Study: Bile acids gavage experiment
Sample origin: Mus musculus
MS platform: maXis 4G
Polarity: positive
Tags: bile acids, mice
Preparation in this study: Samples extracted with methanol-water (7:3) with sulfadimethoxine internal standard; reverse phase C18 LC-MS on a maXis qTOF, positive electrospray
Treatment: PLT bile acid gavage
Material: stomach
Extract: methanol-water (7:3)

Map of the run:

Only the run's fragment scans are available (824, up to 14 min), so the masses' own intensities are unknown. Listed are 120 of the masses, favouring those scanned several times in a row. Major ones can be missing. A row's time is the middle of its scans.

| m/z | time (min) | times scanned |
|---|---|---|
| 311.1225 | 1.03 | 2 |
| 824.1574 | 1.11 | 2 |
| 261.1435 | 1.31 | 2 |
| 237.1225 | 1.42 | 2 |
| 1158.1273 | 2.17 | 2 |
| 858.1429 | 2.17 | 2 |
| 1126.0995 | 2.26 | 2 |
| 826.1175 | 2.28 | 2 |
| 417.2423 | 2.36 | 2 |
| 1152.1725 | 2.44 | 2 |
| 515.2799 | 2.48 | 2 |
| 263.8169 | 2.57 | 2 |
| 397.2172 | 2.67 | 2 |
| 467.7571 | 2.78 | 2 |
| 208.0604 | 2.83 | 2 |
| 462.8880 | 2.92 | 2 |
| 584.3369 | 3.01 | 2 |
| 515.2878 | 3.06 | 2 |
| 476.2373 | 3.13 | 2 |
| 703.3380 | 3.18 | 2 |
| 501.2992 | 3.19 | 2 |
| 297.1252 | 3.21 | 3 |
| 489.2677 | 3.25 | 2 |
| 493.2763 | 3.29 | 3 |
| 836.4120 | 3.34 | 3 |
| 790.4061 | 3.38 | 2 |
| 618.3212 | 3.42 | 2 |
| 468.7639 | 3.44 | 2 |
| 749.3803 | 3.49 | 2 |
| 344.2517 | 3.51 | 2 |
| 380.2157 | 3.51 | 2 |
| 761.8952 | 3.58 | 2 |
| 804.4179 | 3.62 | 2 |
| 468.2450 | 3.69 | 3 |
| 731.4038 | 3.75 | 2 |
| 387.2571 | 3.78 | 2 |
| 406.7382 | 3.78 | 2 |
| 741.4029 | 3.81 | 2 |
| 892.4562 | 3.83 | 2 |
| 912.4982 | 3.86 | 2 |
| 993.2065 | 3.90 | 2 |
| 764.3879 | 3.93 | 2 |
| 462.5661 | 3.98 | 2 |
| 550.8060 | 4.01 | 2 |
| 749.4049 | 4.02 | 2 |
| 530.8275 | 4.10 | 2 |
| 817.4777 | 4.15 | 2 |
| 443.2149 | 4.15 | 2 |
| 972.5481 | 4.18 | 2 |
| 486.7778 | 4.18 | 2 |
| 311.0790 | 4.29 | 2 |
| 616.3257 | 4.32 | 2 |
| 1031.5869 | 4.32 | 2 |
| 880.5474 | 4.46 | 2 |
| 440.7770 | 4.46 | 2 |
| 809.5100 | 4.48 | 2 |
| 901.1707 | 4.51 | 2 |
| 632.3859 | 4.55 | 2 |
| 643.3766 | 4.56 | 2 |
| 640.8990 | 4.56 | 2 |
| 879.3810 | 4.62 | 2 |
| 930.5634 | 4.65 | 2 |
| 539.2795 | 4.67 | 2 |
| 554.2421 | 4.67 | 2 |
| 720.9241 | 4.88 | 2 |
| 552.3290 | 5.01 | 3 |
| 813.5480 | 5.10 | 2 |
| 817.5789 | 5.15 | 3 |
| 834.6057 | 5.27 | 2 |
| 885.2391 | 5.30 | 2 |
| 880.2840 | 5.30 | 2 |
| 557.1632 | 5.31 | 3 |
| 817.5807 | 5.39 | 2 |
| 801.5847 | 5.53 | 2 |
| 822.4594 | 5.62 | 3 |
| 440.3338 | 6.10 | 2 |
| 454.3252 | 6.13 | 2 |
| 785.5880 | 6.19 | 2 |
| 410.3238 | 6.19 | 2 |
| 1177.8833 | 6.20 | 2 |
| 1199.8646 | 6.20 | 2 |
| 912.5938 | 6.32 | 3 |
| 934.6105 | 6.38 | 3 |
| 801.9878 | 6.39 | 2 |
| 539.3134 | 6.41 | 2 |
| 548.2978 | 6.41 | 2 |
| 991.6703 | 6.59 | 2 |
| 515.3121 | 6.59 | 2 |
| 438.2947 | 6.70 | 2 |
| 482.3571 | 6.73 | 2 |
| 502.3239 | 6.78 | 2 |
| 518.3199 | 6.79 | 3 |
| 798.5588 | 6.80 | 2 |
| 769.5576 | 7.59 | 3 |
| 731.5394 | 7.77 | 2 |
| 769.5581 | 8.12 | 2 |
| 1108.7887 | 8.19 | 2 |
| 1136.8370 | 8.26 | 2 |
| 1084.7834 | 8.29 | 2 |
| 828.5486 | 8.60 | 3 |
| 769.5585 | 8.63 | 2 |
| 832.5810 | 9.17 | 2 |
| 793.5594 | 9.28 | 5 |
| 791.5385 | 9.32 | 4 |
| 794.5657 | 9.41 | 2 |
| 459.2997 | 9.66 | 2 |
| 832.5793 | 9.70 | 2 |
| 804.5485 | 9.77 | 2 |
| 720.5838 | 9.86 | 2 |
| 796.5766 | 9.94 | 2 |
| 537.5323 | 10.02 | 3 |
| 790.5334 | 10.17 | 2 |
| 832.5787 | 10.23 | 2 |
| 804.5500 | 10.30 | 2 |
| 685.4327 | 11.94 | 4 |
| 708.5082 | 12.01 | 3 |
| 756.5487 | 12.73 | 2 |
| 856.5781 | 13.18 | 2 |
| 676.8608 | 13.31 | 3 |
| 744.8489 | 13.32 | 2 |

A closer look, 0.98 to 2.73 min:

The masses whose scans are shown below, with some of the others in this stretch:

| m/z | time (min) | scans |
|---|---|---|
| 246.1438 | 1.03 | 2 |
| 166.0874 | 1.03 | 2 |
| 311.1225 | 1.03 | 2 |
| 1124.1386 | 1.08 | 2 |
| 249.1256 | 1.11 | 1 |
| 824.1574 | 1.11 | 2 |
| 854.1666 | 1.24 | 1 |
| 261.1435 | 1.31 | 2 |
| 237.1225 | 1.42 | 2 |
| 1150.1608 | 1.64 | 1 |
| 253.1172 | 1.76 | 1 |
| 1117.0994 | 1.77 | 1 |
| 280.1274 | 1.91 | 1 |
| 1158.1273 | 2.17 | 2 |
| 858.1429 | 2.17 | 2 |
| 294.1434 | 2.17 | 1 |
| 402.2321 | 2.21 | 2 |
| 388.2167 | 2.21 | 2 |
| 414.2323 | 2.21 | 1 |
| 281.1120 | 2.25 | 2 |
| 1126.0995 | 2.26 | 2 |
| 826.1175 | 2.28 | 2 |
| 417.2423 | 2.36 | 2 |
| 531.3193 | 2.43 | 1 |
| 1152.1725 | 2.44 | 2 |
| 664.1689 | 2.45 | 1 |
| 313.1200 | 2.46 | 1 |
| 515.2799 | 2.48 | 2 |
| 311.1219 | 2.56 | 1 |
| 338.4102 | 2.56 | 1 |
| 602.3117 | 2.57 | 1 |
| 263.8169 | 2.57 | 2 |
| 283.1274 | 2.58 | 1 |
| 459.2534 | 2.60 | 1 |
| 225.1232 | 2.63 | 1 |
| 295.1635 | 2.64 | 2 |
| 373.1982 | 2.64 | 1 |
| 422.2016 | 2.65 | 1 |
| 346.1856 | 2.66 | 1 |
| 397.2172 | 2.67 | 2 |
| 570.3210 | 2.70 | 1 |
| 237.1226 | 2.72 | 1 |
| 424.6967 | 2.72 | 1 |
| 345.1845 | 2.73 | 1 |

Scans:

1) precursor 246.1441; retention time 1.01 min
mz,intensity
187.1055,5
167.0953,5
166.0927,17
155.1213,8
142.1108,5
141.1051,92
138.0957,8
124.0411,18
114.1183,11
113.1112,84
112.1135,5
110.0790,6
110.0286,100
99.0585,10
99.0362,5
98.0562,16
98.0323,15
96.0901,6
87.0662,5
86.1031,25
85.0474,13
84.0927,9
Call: Composition C10H20N3O4+; not identified further. A better scan would help confirm this. Much of the strong signal is not assigned to this ion.

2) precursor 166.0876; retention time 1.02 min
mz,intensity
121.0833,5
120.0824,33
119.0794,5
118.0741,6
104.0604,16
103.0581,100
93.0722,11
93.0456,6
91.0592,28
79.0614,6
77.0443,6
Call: Tentative composition C9H12NO2+. Much of the strong signal is not assigned to this ion.

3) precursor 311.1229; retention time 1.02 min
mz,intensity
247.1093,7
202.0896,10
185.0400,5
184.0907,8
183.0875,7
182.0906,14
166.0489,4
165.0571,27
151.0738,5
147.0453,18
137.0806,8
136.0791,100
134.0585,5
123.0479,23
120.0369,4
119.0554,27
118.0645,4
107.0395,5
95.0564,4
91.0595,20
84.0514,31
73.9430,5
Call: Tentative composition C14H19N2O6+. Much of the strong signal is not assigned to this ion.

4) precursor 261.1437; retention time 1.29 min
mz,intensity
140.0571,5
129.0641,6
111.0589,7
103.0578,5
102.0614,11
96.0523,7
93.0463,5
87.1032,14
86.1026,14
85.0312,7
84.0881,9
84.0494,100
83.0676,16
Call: Tentative composition C11H21N2O5+. A better scan would help confirm this. Much of the strong signal is not assigned to this ion.

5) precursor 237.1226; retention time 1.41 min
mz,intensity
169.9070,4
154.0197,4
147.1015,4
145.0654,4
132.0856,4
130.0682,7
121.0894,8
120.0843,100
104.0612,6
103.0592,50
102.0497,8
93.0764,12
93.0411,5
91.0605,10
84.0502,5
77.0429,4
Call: Ion C12H17N2O3+, likely [M+H]+ of C12H16N2O3; structure open. Much of the strong signal is not assigned to this ion.

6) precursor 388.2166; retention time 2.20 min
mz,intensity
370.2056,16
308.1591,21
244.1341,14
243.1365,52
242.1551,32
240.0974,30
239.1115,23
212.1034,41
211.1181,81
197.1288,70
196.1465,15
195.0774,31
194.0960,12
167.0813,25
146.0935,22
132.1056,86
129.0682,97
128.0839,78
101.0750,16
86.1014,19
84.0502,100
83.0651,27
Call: Ion C16H30N5O6+, likely [M+H]+ of C16H29N5O6; structure open. Estimated probability 0.95.
Assigned peaks: 146.0935 C5H12N3O2+; 167.0813 C8H11N2O2+; 194.0960 C14H12N+; 195.0774 C9H11N2O3+; 197.1288 C10H17N2O2+; 211.1181 C8H19O6+; 212.1034 C9H14N3O3+; 240.0974 C10H14N3O4+; 243.1365 C14H17N3O+•
Structure candidates for C16H29N5O6 [M+H]+, most likely first: Gln-Gln-Leu, CC(C)CC(NC(=O)C(CCC(N)=O)NC(=O)C(N)CCC(N)=O)C(=O)O: 0.07; CC(C)CC(NC(=O)C(N)CCC(=O)NC(=O)C(N)CCC(N)=O)C(=O)O (in silico): 0.05; Gln-Gln-Ile, CCC(C)C(NC(=O)C(CCC(N)=O)NC(=O)C(N)CCC(N)=O)C(=O)O: 0.04; none of these: 0.84

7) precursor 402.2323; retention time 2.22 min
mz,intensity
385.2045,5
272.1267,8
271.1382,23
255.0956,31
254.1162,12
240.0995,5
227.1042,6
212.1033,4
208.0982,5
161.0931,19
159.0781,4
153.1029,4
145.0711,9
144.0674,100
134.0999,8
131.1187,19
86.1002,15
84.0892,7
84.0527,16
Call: Ion C17H32N5O6+, likely [M+H]+ of C17H31N5O6; structure open. Estimated probability 0.72. Likely class: Polypeptides.
Assigned peaks: 131.1187 C6H15N2O+; 144.0674 C9H8N2+•; 153.1029 C8H13N2O+; 161.0931 C6H13N2O3+; 208.0982 C11H14NO3+; 212.1033 C9H14N3O3+; 227.1042 C10H15N2O4+; 255.0956 C9H13N5O4+•
Structure candidates for C17H31N5O6 [M+H]+, most likely first: CCC(C)C(N)C(=O)NC(CCC(N)=O)C(=O)NC(CCC(N)=O)C(=O)OC (in silico): 0.08; COC(=O)C(CCC(N)=O)NC(=O)C(CCC(N)=O)NC(=O)C(N)CC(C)C (in silico): 0.07; none of these: 0.85

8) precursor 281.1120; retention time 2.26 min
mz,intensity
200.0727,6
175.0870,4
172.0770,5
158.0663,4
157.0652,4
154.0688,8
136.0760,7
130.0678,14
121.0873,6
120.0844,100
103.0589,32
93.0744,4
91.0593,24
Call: Composition C13H17N2O5+; not identified further. A better scan would help confirm this. Much of the strong signal is not assigned to this ion.

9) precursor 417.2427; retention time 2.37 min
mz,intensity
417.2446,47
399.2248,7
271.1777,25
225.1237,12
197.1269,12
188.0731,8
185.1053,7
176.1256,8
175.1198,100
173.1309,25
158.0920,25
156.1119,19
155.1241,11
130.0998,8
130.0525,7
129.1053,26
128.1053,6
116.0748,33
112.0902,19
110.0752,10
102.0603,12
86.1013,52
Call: Ion C17H33N6O6+, likely [M+H]+ of C17H32N6O6; structure open. A better scan would help confirm this. Estimated probability 0.90.
Assigned peaks: 158.0920 C6H12N3O2+; 175.1198 C6H15N4O2+; 197.1269 C8H15N5O+•; 225.1237 C11H17N2O3+; 271.1777 C12H23N4O3+; 417.2446 precursor
Structure candidates for C17H32N6O6 [M+H]+, most likely first: CC(C)CC(NC(=O)CCC(N)C(=O)O)C(=O)NC(CCCN=C(N)N)C(=O)O: 0.16; glutamylleucylarginine, CC(C)CC(NC(=O)C(N)CCC(=O)O)C(=O)NC(CCCN=C(N)N)C(=O)O: 0.04; none of these: 0.80

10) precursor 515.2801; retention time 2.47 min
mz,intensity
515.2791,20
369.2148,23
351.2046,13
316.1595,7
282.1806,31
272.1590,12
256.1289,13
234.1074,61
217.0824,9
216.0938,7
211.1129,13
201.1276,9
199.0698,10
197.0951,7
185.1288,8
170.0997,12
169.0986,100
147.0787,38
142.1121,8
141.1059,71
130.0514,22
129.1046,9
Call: Ion C22H39N6O8+, likely [M+H]+ of C22H38N6O8; structure open. Estimated probability 0.95. Likely class: Polypeptides.
Assigned peaks: 147.0787 C8H9N3+•; 185.1288 C9H17N2O2+; 201.1276 C14H17O+; 211.1129 C15H15O+; 217.0824 C8H13N2O5+; 256.1289 C11H18N3O4+; 272.1590 C10H20N6O3+•; 282.1806 C14H24N3O3+; 369.2148 C17H29N4O5+; 515.2791 precursor

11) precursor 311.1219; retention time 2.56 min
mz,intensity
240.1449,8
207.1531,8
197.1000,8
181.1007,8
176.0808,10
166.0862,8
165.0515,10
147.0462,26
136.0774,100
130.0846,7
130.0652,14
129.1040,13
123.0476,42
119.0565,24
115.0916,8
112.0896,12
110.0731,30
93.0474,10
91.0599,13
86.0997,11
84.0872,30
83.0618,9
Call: Tentative composition C14H19N2O6+. Much of the strong signal is not assigned to this ion.

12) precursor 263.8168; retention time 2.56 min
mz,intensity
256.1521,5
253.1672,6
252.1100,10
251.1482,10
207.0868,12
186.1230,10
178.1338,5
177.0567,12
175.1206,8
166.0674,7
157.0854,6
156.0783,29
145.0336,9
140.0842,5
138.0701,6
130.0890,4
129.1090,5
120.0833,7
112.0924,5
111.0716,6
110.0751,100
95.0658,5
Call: Tentative composition C3BrKNO2S2+. Much of the strong signal is not assigned to this ion.

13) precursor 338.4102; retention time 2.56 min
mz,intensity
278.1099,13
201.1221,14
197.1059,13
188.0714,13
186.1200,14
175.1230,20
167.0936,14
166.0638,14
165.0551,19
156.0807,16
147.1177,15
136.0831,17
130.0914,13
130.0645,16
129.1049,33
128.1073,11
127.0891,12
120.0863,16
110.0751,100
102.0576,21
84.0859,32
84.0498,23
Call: Small ions: 130.0645 C9H8N+, 128.1073 C7H14NO+. Possible markers: 130.0645 (indole methylene). Formula: undetermined. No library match.

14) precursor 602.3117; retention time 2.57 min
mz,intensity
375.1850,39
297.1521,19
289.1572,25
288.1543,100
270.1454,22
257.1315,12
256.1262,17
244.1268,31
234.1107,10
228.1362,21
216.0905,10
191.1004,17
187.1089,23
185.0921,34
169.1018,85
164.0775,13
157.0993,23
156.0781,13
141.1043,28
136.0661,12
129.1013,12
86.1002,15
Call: Tentative composition C25H44N7O10+. This ion alone may not settle the call. Estimated probability 0.60.
Assigned peaks: 169.1018 C13H13+; 185.0921 C8H13N2O3+; 187.1089 C8H15N2O3+; 216.0905 C12H12N2O2+•; 234.1107 C9H12N7O+; 244.1268 C5H18N5O6+; 256.1262 C6H18N5O6+; 257.1315 C20H17+; 297.1521 C8H21N6O6+; 375.1850 C10H27N6O9+

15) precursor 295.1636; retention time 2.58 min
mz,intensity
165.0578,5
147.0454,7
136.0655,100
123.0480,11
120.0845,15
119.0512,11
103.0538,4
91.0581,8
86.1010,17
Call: Composition C15H23N2O4+; not identified further. A better scan would help confirm this. Much of the strong signal is not assigned to this ion.

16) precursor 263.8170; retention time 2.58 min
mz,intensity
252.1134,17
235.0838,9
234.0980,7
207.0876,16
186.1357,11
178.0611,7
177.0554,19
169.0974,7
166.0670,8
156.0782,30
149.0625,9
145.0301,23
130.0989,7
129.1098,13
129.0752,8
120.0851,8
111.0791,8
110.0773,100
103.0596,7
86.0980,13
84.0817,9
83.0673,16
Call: Tentative composition C3BrKNO2S2+. Much of the strong signal is not assigned to this ion.

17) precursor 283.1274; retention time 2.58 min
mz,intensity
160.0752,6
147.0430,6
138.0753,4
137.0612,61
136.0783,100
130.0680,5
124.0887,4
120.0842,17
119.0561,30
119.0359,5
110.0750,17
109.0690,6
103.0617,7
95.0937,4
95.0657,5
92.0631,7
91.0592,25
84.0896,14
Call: Ion C13H19N2O5+, likely [M+H]+ of C13H18N2O5; structure open. Much of the strong signal is not assigned to this ion.

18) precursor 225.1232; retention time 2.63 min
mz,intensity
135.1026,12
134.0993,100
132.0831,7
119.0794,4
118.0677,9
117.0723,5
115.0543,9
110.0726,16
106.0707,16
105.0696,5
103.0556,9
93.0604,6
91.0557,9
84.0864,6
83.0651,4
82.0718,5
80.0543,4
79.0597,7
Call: Small ions: 115.0543 C9H7+, 105.0696 C8H9+. Formula: undetermined. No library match.

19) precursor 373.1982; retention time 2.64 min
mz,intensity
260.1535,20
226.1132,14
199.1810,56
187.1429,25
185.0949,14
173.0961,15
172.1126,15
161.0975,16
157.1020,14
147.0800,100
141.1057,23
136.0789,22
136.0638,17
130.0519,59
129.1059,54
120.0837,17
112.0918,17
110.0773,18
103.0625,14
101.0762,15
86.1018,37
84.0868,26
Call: Tentative composition C22H29O5+. Much of the strong signal is not assigned to this ion.

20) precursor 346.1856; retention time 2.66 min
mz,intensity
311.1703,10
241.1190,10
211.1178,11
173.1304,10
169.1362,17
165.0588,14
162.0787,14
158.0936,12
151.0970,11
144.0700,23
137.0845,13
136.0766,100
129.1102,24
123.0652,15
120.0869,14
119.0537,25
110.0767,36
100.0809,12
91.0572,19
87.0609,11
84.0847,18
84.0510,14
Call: Small ions: 136.0766 C8H10NO+. Possible markers: 136.0766 (tyrosine immonium). Formula: undetermined. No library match.

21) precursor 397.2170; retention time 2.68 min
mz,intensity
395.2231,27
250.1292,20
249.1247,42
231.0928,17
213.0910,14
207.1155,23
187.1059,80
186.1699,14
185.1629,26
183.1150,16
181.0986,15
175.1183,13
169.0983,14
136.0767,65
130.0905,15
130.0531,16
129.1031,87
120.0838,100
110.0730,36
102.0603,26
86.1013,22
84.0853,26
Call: Small ions: 136.0767 C8H10NO+, 129.1031 C6H13N2O+. Possible markers: 136.0767 (tyrosine immonium). Formula: undetermined. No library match.

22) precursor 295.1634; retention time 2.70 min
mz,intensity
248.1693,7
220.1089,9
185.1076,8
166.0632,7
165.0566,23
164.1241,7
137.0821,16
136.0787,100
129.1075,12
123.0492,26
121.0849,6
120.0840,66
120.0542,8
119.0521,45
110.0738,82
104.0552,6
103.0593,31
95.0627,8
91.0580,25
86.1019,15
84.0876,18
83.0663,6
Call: Ion C15H23N2O4+, likely [M+H]+ of C15H22N2O4; structure open. Much of the strong signal is not assigned to this ion.

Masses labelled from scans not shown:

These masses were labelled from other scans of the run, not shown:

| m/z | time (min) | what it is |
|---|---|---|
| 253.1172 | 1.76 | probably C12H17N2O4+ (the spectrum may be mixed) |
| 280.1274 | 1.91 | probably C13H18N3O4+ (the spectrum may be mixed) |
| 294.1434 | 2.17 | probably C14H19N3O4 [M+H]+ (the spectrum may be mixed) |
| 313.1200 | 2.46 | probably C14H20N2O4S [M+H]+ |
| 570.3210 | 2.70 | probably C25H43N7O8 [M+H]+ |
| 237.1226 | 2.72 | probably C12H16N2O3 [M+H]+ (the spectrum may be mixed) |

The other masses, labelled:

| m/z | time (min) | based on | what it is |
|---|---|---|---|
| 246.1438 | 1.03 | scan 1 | probably C10H20N3O4+ (the spectrum may be mixed) |
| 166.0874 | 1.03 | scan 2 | tentatively C9H12NO2+ (the spectrum may be mixed) |
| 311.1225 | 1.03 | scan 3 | tentatively C14H19N2O6+ (the spectrum may be mixed) |
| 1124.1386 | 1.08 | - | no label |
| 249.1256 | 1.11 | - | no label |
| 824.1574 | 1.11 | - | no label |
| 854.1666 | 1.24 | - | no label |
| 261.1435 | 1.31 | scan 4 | tentatively C11H21N2O5+ (the spectrum may be mixed) |
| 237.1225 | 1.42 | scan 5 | probably C12H16N2O3 [M+H]+ (the spectrum may be mixed) |
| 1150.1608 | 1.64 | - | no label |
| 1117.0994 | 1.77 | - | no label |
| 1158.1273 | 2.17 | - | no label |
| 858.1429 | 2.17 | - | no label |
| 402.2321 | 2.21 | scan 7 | probably C17H31N5O6 [M+H]+ |
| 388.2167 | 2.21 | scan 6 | probably C16H29N5O6 [M+H]+ |
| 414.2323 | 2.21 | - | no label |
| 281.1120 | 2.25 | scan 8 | probably C13H17N2O5+ (the spectrum may be mixed) |
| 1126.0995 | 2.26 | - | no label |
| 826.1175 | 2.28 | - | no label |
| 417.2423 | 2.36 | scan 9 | probably C17H32N6O6 [M+H]+ |
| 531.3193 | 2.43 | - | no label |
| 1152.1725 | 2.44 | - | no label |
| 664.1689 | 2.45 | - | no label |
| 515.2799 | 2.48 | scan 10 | probably C22H38N6O8 [M+H]+ |
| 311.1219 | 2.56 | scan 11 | tentatively C14H19N2O6+ (the spectrum may be mixed) |
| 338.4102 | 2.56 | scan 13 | no label |
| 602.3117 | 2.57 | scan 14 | tentatively C25H44N7O10+ |
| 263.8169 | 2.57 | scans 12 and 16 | tentatively C3BrKNO2S2+ (the spectrum may be mixed) |
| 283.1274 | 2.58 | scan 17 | probably C13H18N2O5 [M+H]+ (the spectrum may be mixed) |
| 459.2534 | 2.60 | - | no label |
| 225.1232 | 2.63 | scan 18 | no label |
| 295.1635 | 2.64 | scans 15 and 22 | probably C15H22N2O4 [M+H]+ (the spectrum may be mixed) |
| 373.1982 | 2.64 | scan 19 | tentatively C22H29O5+ (the spectrum may be mixed) |
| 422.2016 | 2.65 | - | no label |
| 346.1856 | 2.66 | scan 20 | no label |
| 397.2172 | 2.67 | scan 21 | no label |
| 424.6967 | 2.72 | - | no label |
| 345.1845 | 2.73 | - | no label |